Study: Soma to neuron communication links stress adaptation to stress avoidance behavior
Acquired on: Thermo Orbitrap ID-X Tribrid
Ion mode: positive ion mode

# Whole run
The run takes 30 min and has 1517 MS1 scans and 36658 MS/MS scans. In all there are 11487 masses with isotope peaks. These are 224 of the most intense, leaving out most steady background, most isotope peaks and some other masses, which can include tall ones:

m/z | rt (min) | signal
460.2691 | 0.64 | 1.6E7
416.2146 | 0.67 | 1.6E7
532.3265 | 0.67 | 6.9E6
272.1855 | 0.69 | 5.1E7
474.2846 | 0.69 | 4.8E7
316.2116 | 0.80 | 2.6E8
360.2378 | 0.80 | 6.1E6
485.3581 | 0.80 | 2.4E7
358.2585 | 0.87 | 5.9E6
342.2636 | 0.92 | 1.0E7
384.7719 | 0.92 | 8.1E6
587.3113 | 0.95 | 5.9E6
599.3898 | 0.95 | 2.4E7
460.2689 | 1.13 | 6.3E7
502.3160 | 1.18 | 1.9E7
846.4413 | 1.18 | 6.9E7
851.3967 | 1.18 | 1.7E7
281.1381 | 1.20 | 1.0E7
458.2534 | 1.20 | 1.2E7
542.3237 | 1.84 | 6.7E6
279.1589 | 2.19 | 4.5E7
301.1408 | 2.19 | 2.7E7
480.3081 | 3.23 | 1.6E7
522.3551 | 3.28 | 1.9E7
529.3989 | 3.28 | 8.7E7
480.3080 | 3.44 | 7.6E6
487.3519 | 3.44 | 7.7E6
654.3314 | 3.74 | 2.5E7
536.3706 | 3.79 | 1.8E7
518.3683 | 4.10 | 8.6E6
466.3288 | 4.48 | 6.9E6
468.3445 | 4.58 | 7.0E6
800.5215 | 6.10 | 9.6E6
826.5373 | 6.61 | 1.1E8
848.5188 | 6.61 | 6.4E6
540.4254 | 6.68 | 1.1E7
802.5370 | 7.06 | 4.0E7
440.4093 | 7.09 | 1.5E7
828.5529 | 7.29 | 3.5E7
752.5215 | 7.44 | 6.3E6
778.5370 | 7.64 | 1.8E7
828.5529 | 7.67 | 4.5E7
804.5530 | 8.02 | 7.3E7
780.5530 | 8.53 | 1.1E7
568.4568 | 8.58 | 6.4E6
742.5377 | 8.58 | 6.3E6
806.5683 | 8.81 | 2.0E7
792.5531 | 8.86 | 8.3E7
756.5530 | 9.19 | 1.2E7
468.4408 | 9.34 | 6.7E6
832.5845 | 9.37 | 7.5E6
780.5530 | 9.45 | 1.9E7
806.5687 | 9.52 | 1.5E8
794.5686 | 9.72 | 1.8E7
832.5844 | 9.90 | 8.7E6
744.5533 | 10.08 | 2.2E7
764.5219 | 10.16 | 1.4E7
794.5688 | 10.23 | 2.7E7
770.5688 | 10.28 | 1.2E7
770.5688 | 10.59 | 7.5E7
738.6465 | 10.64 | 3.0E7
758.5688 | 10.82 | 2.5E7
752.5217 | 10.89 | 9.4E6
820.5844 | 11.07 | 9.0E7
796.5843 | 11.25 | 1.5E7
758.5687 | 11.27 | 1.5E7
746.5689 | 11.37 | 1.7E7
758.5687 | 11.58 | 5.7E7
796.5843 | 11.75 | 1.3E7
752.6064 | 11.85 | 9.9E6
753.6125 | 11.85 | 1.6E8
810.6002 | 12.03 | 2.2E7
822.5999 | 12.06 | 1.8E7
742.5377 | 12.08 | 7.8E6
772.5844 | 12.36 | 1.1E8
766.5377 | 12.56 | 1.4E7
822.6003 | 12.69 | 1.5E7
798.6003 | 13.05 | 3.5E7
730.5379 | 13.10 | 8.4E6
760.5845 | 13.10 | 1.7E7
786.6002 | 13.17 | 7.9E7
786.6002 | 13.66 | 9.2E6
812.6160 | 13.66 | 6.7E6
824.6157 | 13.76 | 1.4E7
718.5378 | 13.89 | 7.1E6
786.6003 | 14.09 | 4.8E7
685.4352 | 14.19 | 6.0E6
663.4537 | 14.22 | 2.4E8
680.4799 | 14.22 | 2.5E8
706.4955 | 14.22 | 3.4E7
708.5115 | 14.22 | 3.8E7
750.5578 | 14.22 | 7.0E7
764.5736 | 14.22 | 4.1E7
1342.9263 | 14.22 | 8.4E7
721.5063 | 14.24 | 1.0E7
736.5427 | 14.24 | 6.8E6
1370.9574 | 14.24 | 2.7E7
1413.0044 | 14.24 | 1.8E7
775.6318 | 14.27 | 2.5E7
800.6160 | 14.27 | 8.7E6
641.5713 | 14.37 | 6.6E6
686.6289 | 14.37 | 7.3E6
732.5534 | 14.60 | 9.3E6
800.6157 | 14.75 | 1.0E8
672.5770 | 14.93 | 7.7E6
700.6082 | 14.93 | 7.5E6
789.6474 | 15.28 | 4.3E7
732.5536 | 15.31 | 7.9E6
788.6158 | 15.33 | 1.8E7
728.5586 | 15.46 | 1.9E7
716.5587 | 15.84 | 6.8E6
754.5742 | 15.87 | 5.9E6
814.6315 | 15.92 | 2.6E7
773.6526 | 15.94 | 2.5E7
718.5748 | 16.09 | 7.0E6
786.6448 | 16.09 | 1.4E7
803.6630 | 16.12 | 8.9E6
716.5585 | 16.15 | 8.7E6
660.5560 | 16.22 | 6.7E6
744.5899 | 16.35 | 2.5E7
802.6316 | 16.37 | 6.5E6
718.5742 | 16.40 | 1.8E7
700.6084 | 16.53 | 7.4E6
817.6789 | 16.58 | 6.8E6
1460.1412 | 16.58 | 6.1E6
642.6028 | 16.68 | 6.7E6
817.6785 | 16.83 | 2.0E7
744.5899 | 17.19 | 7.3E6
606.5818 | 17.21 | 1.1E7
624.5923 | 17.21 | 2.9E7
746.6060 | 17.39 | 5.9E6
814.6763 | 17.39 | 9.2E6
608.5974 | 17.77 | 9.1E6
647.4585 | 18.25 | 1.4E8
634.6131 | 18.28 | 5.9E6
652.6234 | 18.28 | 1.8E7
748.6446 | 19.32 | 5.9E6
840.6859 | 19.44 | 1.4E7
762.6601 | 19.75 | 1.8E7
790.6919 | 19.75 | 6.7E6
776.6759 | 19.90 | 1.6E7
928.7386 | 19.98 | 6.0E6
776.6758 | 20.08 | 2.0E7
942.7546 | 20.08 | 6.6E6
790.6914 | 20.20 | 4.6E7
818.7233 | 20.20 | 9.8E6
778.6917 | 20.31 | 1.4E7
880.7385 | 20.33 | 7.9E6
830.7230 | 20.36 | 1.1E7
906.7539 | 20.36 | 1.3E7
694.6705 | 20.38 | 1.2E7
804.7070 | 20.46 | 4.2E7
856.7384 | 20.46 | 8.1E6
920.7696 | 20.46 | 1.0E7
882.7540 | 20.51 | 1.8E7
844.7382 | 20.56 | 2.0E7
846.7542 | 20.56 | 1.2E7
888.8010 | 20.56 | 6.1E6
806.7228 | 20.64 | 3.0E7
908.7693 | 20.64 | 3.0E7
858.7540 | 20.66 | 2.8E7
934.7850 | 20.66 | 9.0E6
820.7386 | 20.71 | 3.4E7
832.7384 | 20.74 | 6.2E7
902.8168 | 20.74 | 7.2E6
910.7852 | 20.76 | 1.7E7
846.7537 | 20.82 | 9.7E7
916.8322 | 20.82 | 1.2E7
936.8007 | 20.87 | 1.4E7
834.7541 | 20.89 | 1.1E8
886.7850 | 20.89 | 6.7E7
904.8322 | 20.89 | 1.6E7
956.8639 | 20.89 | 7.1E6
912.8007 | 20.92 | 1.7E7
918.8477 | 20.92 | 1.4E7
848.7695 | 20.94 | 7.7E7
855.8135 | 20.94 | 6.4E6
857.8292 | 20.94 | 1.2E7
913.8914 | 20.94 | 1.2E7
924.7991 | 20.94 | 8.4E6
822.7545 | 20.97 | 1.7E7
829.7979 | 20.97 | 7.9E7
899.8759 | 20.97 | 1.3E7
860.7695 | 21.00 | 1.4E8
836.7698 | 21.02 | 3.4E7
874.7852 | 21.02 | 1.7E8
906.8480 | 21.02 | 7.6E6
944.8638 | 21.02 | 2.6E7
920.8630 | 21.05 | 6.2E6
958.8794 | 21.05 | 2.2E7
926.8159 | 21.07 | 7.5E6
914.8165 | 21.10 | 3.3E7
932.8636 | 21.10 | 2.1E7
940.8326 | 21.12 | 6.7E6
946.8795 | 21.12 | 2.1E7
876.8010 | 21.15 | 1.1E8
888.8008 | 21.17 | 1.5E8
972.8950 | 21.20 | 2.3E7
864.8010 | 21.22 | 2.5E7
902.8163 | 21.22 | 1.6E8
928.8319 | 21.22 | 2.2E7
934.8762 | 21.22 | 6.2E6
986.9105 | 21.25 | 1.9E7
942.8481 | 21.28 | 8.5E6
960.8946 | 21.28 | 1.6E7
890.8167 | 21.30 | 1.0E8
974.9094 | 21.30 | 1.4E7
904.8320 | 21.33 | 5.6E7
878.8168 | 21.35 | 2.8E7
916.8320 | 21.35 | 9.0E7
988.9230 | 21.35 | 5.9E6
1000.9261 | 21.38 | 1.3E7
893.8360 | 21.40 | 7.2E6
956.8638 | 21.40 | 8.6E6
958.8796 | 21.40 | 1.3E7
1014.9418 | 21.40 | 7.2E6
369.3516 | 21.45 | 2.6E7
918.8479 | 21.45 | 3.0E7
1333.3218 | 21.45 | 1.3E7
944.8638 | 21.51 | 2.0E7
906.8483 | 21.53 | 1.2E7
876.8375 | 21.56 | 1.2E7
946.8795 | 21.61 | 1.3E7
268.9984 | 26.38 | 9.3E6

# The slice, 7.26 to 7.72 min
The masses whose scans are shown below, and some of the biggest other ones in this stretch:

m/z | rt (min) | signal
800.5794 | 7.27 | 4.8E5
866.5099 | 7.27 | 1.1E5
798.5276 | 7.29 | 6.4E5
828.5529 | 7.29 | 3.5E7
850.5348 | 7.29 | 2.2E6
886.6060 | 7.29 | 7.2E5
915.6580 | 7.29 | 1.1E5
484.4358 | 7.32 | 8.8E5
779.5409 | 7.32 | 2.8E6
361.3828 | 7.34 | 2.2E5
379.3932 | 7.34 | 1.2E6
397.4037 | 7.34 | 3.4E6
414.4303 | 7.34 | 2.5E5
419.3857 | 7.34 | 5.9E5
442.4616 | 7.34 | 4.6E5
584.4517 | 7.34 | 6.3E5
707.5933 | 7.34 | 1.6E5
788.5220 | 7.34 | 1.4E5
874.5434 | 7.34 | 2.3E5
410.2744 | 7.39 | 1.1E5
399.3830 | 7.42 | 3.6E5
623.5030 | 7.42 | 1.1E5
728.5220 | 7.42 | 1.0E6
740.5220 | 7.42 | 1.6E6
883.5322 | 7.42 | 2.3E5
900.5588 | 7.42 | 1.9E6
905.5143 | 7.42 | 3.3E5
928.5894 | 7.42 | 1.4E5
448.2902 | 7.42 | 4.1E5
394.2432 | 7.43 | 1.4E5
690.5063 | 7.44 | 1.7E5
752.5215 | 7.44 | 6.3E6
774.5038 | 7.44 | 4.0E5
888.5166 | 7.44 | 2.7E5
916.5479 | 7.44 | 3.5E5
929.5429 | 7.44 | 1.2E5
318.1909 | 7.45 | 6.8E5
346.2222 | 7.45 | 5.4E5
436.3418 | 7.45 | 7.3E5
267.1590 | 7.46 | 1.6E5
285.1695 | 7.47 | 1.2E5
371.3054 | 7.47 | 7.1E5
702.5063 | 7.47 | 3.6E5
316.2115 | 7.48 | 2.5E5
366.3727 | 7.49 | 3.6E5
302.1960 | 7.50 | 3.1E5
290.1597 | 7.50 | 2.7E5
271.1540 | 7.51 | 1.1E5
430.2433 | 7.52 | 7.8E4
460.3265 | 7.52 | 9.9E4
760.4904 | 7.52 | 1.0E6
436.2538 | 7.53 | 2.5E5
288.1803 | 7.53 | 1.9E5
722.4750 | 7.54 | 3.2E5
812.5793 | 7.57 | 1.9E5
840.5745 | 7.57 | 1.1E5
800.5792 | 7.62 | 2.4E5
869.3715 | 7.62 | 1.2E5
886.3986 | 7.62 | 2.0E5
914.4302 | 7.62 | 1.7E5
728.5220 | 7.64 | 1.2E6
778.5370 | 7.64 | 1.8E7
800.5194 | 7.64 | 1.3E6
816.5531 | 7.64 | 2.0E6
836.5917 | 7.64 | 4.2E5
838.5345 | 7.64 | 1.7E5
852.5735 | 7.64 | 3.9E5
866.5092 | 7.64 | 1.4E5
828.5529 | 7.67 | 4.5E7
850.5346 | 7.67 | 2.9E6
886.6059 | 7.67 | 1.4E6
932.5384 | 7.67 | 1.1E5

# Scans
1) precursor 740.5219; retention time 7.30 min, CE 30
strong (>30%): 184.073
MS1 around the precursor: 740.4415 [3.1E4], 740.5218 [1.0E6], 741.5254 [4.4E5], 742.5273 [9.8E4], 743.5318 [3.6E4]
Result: Ion formula C41H75NO8P+; adduct and structure open. Class: Glycerophospholipids.
Peak formulas, by exact mass: 184.073: C5H15NO4P+

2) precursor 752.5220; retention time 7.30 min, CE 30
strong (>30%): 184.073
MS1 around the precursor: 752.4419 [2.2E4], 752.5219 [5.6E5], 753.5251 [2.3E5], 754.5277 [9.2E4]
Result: Likely formula C42H74NO8P ([M+H]+, ion C42H75NO8P+).
Peak formulas, by exact mass: 184.073: C5H15NO4P+

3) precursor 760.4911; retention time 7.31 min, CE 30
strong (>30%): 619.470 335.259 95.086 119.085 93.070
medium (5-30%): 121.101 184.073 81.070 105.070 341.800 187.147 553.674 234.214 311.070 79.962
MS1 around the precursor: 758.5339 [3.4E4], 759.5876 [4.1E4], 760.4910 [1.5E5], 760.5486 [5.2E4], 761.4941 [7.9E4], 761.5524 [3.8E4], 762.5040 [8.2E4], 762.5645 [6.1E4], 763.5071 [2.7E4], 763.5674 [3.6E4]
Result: Ion formula C43H71NO8P+; adduct and structure open. Class: Glycerophospholipids.
Peak formulas, by exact mass: 81.070: C6H9+; 93.070: C7H9+; 95.086: C7H11+; 105.070: C8H9+; 119.085: C9H11+; 121.101: C9H13+; 184.073: C5H15NO4P+; 187.147: C14H19+; 311.070: C21H11O3+; 619.470: C41H63O4+

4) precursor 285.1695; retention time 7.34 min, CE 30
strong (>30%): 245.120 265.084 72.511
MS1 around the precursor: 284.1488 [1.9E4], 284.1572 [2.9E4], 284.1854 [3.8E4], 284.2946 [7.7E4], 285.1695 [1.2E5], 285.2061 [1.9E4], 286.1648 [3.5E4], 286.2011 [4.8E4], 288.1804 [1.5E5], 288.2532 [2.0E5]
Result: Best ion formula, uncertain: C15H25O5+. This ion alone may not settle the call. Some main peaks are unassigned, so the spectrum may be mixed.

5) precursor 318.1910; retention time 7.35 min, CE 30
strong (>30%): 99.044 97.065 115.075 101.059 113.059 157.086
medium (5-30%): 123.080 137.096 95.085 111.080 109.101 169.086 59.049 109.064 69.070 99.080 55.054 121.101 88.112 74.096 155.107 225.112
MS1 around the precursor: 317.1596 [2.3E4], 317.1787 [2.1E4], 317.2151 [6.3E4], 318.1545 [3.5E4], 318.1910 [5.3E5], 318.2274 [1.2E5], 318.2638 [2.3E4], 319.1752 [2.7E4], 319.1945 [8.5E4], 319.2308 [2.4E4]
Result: Ion formula C15H28NO6+; adduct and structure open.
Peak formulas, by exact mass: 55.054: C4H7+; 59.049: C3H7O+; 69.070: C5H9+; 95.085: C7H11+; 97.065: C6H9O+; 99.044: C5H7O2+; 99.080: C6H11O+; 101.059: C5H9O2+; 109.064: C7H9O+; 109.101: C8H13+; 111.080: C7H11O+; 113.059: C6H9O2+; 115.075: C6H11O2+; 121.101: C9H13+; 123.080: C8H11O+; 137.096: C9H13O+; 155.107: C9H15O2+; 157.086: C8H13O3+; 169.086: C9H13O3+; 225.112: C12H17O4+

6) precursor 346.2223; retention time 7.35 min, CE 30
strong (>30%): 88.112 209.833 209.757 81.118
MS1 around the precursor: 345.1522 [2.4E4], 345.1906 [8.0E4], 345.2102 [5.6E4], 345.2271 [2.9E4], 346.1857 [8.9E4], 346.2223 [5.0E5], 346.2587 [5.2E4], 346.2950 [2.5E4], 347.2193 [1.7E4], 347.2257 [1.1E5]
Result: Best ion formula, uncertain: C17H32NO6+. A better scan would help confirm this. Some main peaks are unassigned, so the spectrum may be mixed.

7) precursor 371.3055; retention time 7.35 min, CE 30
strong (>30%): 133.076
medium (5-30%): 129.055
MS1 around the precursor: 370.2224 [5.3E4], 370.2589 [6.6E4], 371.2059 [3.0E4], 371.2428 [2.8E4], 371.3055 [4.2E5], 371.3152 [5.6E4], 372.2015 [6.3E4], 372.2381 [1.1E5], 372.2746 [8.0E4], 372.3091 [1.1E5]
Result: Likely formula C24H38N2O ([M+H]+, ion C24H39N2O+).
Peak formulas, by exact mass: 133.076: C8H9N2+

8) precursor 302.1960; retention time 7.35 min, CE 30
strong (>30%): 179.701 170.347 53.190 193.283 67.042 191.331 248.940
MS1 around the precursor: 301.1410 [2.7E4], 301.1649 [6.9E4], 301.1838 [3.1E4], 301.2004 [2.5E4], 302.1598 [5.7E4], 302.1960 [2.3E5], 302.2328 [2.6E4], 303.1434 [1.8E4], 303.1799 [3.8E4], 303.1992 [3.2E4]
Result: Best ion formula, uncertain: C15H28NO5+. A better scan would help confirm this. Some main peaks are unassigned, so the spectrum may be mixed.

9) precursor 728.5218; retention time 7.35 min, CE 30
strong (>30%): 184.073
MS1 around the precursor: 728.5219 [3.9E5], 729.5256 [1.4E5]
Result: [M+H]+ of PC 32:3, C40H74NO8P.
Peak formulas, by exact mass: 184.073: C5H15NO4P+

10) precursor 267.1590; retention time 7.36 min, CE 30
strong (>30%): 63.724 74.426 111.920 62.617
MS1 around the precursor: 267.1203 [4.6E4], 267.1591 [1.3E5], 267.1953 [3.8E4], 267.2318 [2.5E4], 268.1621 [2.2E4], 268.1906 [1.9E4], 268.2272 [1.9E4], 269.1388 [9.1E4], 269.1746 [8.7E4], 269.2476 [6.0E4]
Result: Best ion formula, uncertain: C15H23O4+. A better scan would help confirm this. Some main peaks are unassigned, so the spectrum may be mixed.

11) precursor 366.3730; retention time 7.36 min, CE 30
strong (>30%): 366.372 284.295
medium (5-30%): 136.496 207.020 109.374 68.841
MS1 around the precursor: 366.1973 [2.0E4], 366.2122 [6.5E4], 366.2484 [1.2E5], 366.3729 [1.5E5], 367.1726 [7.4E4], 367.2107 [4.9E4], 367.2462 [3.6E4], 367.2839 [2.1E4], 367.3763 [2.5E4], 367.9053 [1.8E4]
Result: Ion formula C24H48NO+; adduct and structure open. A better scan would help confirm this. The spectrum may be mixed.

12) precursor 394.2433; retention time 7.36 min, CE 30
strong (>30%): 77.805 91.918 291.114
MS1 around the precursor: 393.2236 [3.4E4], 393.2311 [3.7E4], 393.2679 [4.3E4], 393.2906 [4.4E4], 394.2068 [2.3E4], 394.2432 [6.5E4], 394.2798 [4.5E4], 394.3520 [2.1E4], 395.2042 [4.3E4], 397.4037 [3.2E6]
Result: Best ion formula, uncertain: C18H36NO8+. A better scan would help confirm this. Some main peaks are unassigned, so the spectrum may be mixed. The spectrum may be mixed.

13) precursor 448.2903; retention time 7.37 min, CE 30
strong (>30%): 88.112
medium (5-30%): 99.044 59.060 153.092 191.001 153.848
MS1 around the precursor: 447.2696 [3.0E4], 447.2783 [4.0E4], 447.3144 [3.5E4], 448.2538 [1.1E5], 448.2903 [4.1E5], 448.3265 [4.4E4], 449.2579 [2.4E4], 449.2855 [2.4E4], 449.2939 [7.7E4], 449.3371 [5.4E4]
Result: By mass alone: 99.044 C5H7O2+, 88.112 C5H14N+, 59.060 C2H7N2+.

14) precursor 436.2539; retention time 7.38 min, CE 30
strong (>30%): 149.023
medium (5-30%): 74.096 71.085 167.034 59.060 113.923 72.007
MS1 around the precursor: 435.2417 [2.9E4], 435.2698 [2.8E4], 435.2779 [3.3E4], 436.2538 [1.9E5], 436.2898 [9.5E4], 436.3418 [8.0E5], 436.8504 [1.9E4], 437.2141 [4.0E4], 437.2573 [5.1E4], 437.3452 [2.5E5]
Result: By mass alone: 74.096 C4H12N+, 71.085 C5H11+, 59.060 C2H7N2+. The spectrum may be mixed.

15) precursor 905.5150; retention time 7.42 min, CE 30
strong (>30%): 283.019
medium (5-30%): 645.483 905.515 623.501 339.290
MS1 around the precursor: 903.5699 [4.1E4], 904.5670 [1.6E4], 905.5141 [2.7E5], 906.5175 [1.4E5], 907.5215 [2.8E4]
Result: [M+Na]+ of PI 38:6, C47H79O13P.
Peak formulas, by exact mass: 283.019: C6H13NaO9P+; 339.290: C21H39O3+; 905.515: precursor

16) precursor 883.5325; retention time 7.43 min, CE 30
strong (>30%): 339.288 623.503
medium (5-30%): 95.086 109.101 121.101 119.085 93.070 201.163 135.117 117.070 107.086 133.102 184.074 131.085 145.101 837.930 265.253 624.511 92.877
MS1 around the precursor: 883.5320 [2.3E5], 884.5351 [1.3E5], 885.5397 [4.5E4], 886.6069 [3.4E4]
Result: Elutes with scan 15, and together they fit one molecule, C47H79O13P, as [M+Na]+ there and [M+H]+ here. The ion is then C47H80O13P+.
Peak formulas, by exact mass: 93.070: C7H9+; 95.086: C7H11+; 107.086: C8H11+; 109.101: C8H13+; 117.070: C9H9+; 119.085: C9H11+; 121.101: C9H13+; 131.085: C10H11+; 133.102: C10H13+; 135.117: C10H15+; 145.101: C11H13+; 201.163: C15H21+; 339.288: C21H39O3+; 623.503: C41H67O4+; 624.511: C41H68O4+•

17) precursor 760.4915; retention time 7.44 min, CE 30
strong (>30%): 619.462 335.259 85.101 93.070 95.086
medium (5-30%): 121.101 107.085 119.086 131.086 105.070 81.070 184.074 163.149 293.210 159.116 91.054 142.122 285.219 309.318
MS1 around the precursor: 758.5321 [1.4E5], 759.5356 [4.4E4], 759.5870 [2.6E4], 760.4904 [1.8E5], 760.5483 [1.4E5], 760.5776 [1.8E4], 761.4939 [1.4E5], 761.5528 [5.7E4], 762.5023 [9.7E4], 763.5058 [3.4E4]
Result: Ion formula C43H71NO8P+; adduct and structure open. Class: Glycerophospholipids.
Peak formulas, by exact mass: 81.070: C6H9+; 85.101: C6H13+; 91.054: C7H7+; 93.070: C7H9+; 95.086: C7H11+; 105.070: C8H9+; 107.085: C8H11+; 119.086: C9H11+; 121.101: C9H13+; 142.122: C8H16NO+; 159.116: C12H15+; 163.149: C12H19+; 184.074: C5H15NO4P+; 293.210: C18H29O3+; 335.259: C21H35O3+

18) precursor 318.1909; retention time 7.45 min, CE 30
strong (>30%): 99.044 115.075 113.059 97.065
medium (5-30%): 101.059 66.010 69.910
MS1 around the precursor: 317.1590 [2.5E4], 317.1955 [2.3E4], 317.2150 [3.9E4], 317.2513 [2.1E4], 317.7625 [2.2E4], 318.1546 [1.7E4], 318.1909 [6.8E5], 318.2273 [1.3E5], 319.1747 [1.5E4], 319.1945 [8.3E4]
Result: Likely formula C15H24O6 ([M+NH4]+, ion C15H28NO6+).
Peak formulas, by exact mass: 66.010: C4H2O+•; 97.065: C6H9O+; 99.044: C5H7O2+; 101.059: C5H9O2+; 113.059: C6H9O2+; 115.075: C6H11O2+

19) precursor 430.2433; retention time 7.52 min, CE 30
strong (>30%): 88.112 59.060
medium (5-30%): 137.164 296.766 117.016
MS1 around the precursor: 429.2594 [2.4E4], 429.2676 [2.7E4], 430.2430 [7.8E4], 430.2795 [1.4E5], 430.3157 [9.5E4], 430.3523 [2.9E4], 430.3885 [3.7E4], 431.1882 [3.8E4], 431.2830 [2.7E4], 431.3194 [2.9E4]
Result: By mass alone: 88.112 C5H14N+, 59.060 C2H7N2+. The spectrum may be mixed.

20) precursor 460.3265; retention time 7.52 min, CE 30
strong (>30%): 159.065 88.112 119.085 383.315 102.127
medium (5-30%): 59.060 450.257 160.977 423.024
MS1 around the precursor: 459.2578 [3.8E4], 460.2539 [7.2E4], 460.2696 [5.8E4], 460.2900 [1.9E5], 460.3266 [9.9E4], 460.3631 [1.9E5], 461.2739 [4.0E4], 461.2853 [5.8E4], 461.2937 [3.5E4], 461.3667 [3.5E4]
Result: Tentative formulas, best first: C24H46NO7+ 0.68. Assuming C24H46NO7+: assigned product ions: 383.315 C23H43O4+, 159.065 C7H11O4+, 119.085 C9H11+. The spectrum may be mixed.

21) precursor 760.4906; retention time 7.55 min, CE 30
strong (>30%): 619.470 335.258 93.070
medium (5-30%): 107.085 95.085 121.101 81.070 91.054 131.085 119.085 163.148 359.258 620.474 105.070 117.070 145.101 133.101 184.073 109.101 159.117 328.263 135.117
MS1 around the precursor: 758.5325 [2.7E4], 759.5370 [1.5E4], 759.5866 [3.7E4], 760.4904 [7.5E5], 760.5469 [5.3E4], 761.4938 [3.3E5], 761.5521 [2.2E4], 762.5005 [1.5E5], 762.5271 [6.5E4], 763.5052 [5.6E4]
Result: Ion formula C43H71NO8P+; adduct and structure open. Class: Glycerophospholipids.
Peak formulas, by exact mass: 81.070: C6H9+; 91.054: C7H7+; 93.070: C7H9+; 95.085: C7H11+; 105.070: C8H9+; 107.085: C8H11+; 109.101: C8H13+; 117.070: C9H9+; 119.085: C9H11+; 121.101: C9H13+; 131.085: C10H11+; 133.101: C10H13+; 135.117: C10H15+; 145.101: C11H13+; 159.117: C12H15+; 163.148: C12H19+; 184.073: C5H15NO4P+; 328.263: C22H34NO+; 335.258: C21H35O3+; 359.258: C23H35O3+; 619.470: C41H63O4+

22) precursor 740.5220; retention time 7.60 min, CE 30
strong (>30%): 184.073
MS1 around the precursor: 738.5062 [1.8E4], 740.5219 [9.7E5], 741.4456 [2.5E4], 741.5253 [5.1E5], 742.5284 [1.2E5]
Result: Best ion formula, uncertain: C41H75NO8P+.
Peak formulas, by exact mass: 184.073: C5H15NO4P+

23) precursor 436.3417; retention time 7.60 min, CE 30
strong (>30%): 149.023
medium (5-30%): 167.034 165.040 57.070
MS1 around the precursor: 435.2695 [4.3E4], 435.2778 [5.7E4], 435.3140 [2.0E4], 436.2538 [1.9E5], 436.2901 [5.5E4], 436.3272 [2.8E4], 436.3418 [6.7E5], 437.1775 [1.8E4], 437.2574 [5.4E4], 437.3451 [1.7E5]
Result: Likely formula C26H42O4 ([M+NH4]+, ion C26H46NO4+).
Peak formulas, by exact mass: 57.070: C4H9+; 149.023: C8H5O3+; 167.034: C8H7O4+
Possible structures for C26H42O4 [M+NH4]+ (probability): Dinonyl phthalate, CCCCCCCCCOC(=O)c1ccccc1C(=O)OCCCCCCCCC: 10%; bis(2-ethylheptyl) benzene-1,2-dicarboxylate, CCCCCC(CC)COC(=O)c1ccccc1C(=O)OCC(CC)CCCCC: 5%; Di(2,6-dimethyl-4-heptyl) phthalate, CC(C)CC(CC(C)C)OC(=O)c1ccccc1C(=O)OC(CC(C)C)CC(C)C: 5%; dinonan-2-yl benzene-1,3-dicarboxylate, CCCCCCCC(C)OC(=O)c1cccc(C(=O)OC(C)CCCCCCC)c1: 4%; not listed: 76%

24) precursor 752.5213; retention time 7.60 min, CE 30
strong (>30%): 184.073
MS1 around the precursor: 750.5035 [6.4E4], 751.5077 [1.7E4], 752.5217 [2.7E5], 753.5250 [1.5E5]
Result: Level 3: PC 34:5 | C42H74NO8P | [M+H]+.
Peak formulas, by exact mass: 184.073: C5H15NO4P+

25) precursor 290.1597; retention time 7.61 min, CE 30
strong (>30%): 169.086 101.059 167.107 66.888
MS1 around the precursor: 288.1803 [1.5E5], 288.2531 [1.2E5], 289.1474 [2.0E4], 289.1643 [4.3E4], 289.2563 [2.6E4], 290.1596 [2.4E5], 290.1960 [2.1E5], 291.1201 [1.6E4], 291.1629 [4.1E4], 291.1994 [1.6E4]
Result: Ion formula C13H24NO6+; adduct and structure open.
Peak formulas, by exact mass: 101.059: C5H9O2+; 167.107: C10H15O2+; 169.086: C9H13O3+
Possible structures for C13H23NO6 [M+H]+ (probability): diethyl 2-[(2S)-4-methyl-1-nitropentan-2-yl]propanedioate, CCOC(=O)C(C(=O)OCC)C(CC(C)C)C[N+](=O)[O-]: 26%; not listed: 74%

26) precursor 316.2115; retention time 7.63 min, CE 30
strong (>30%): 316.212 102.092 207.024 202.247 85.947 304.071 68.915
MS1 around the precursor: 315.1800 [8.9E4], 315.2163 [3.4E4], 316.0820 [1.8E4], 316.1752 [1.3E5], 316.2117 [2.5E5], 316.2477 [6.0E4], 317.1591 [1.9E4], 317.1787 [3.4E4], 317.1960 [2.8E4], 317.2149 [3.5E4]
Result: Best ion formula, uncertain: C16H30NO5+. A better scan would help confirm this. Some main peaks are unassigned, so the spectrum may be mixed.

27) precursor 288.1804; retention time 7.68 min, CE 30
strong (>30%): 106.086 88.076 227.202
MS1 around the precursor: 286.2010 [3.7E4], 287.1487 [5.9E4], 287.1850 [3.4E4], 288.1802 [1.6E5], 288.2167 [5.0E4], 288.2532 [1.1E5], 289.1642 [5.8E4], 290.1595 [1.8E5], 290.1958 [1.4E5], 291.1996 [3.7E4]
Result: Best ion formula, uncertain: C14H26NO5+. A better scan would help confirm this.
Peak formulas, by exact mass: 88.076: C4H10NO+; 106.086: C4H12NO2+

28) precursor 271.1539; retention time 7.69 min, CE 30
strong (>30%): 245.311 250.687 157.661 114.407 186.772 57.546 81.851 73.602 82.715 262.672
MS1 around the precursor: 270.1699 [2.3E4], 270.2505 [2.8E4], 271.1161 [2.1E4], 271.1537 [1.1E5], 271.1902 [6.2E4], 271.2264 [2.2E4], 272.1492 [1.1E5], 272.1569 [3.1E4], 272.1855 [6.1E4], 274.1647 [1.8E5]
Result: Best ion formula, uncertain: C14H23O5+. This ion alone may not settle the call. Some main peaks are unassigned, so the spectrum may be mixed.

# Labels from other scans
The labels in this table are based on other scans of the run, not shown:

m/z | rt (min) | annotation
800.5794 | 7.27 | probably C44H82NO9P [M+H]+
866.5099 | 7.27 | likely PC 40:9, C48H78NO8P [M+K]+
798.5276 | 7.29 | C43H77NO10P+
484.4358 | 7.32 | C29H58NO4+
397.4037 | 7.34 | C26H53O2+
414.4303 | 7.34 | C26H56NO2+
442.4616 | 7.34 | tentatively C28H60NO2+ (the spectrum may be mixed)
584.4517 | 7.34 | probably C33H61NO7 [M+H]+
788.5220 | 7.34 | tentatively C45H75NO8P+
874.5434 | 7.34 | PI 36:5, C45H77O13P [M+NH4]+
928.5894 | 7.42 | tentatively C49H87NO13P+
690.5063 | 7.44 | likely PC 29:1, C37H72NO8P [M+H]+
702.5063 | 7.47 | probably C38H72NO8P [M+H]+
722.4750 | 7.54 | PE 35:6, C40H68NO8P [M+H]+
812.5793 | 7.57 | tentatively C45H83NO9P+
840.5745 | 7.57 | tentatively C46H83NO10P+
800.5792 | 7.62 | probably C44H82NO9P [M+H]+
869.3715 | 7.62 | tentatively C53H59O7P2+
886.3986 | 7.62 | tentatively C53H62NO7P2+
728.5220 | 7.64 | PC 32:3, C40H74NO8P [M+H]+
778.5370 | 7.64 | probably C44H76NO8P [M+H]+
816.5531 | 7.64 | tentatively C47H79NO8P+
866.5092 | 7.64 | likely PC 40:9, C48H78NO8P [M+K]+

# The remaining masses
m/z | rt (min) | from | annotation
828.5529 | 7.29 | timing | probably [M+H]+ of the molecule that gives 866.5099 (likely PC 40:9)
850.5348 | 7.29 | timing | probably [M+Na]+ of the molecule that gives 866.5099 (likely PC 40:9)
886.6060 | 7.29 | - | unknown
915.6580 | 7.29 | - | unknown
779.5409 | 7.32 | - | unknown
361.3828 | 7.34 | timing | probably [M+H-2H2O]+ of the molecule that gives 397.4037 (C26H52O2)
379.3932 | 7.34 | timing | probably [M+H-H2O]+ of the molecule that gives 397.4037 (C26H52O2)
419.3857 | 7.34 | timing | probably [M+Na]+ of the molecule that gives 397.4037 (C26H52O2)
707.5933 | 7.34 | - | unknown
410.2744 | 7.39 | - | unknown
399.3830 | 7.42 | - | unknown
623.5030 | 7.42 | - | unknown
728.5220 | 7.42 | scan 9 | PC 32:3, C40H74NO8P [M+H]+
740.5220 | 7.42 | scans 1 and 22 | C41H75NO8P+
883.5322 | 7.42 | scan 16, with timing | probably [M+H]+ of the molecule that gives 905.5143 (PI 38:6)
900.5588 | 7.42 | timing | probably [M+NH4]+ of the molecule that gives 905.5143 (PI 38:6)
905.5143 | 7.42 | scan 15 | PI 38:6, C47H79O13P [M+Na]+
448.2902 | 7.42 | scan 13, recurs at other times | unknown (perhaps background, or a peak's tail)
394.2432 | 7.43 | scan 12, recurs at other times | tentatively C18H36NO8+ (the spectrum may be mixed) (perhaps background, or a peak's tail)
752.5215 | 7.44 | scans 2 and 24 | PC 34:5, C42H74NO8P [M+H]+
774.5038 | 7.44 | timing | probably [M+Na]+ of the molecule that gives 752.5215 (PC 34:5)
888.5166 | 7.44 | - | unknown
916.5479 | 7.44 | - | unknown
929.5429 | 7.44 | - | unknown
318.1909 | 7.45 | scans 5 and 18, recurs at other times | probably C15H24O6 [M+NH4]+ (perhaps background, or a peak's tail)
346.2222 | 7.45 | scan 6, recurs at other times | tentatively C17H32NO6+ (the spectrum may be mixed) (perhaps background, or a peak's tail)
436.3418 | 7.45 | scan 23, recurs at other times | probably C26H42O4 [M+NH4]+ (perhaps background, or a peak's tail)
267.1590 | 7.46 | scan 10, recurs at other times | tentatively C15H23O4+ (the spectrum may be mixed) (perhaps background, or a peak's tail)
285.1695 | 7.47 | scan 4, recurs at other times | tentatively C15H25O5+ (the spectrum may be mixed) (perhaps background, or a peak's tail)
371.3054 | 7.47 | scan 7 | probably C24H38N2O [M+H]+
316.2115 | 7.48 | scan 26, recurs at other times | tentatively C16H30NO5+ (the spectrum may be mixed) (perhaps background, or a peak's tail)
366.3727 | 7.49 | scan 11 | probably C24H48NO+ (the spectrum may be mixed)
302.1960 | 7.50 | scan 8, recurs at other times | tentatively C15H28NO5+ (the spectrum may be mixed) (perhaps background, or a peak's tail)
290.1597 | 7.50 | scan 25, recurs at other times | C13H24NO6+ (perhaps background, or a peak's tail)
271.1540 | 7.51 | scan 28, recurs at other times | tentatively C14H23O5+ (the spectrum may be mixed) (perhaps background, or a peak's tail)
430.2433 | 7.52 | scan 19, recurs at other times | unknown (perhaps background, or a peak's tail)
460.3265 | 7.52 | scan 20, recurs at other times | unknown (perhaps background, or a peak's tail)
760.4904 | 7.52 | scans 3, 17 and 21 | C43H71NO8P+
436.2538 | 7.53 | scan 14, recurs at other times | unknown (perhaps background, or a peak's tail)
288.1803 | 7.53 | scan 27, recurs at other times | tentatively C14H26NO5+ (perhaps background, or a peak's tail)
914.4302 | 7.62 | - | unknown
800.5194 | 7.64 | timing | probably [M+Na]+ of the molecule that gives 778.5370 (C44H76NO8P)
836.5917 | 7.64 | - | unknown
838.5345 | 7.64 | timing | probably [M+K]+ of the molecule that gives 800.5792 (C44H82NO9P)
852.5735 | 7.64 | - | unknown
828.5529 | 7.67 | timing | probably [M+H]+ of the molecule that gives 866.5092 (likely PC 40:9)
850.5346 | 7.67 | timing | probably [M+Na]+ of the molecule that gives 866.5092 (likely PC 40:9)
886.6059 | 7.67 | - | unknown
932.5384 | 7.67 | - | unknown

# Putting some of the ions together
- At 7.27 min, 3 masses probably come from one molecule, likely PC 40:9 (C48H78NO8P): 866.5099 [M+K]+, 828.5529 [M+H]+ and 850.5348 [M+Na]+.
- At 7.34 min, 4 masses probably come from one molecule, C26H52O2: 397.4037 [M+H]+, 419.3857 [M+Na]+, 379.3932 [M+H-H2O]+ and 361.3828 [M+H-2H2O]+.
- At 7.42 min, 3 masses probably come from one molecule, PI 38:6 (C47H79O13P): 905.5143 [M+Na]+, 883.5322 [M+H]+ and 900.5588 [M+NH4]+.
- At 7.44 min, 2 masses probably come from one molecule, PC 34:5 (C42H74NO8P): 752.5215 [M+H]+ and 774.5038 [M+Na]+.
- At 7.62 min, 2 masses probably come from one molecule, C44H82NO9P: 800.5792 [M+H]+ and 838.5345 [M+K]+.
- At 7.64 min, 3 masses probably come from one molecule, likely PC 40:9 (C48H78NO8P): 866.5092 [M+K]+, 828.5529 [M+H]+ and 850.5346 [M+Na]+.
- At 7.64 min, 2 masses probably come from one molecule, C44H76NO8P: 778.5370 [M+H]+ and 800.5194 [M+Na]+.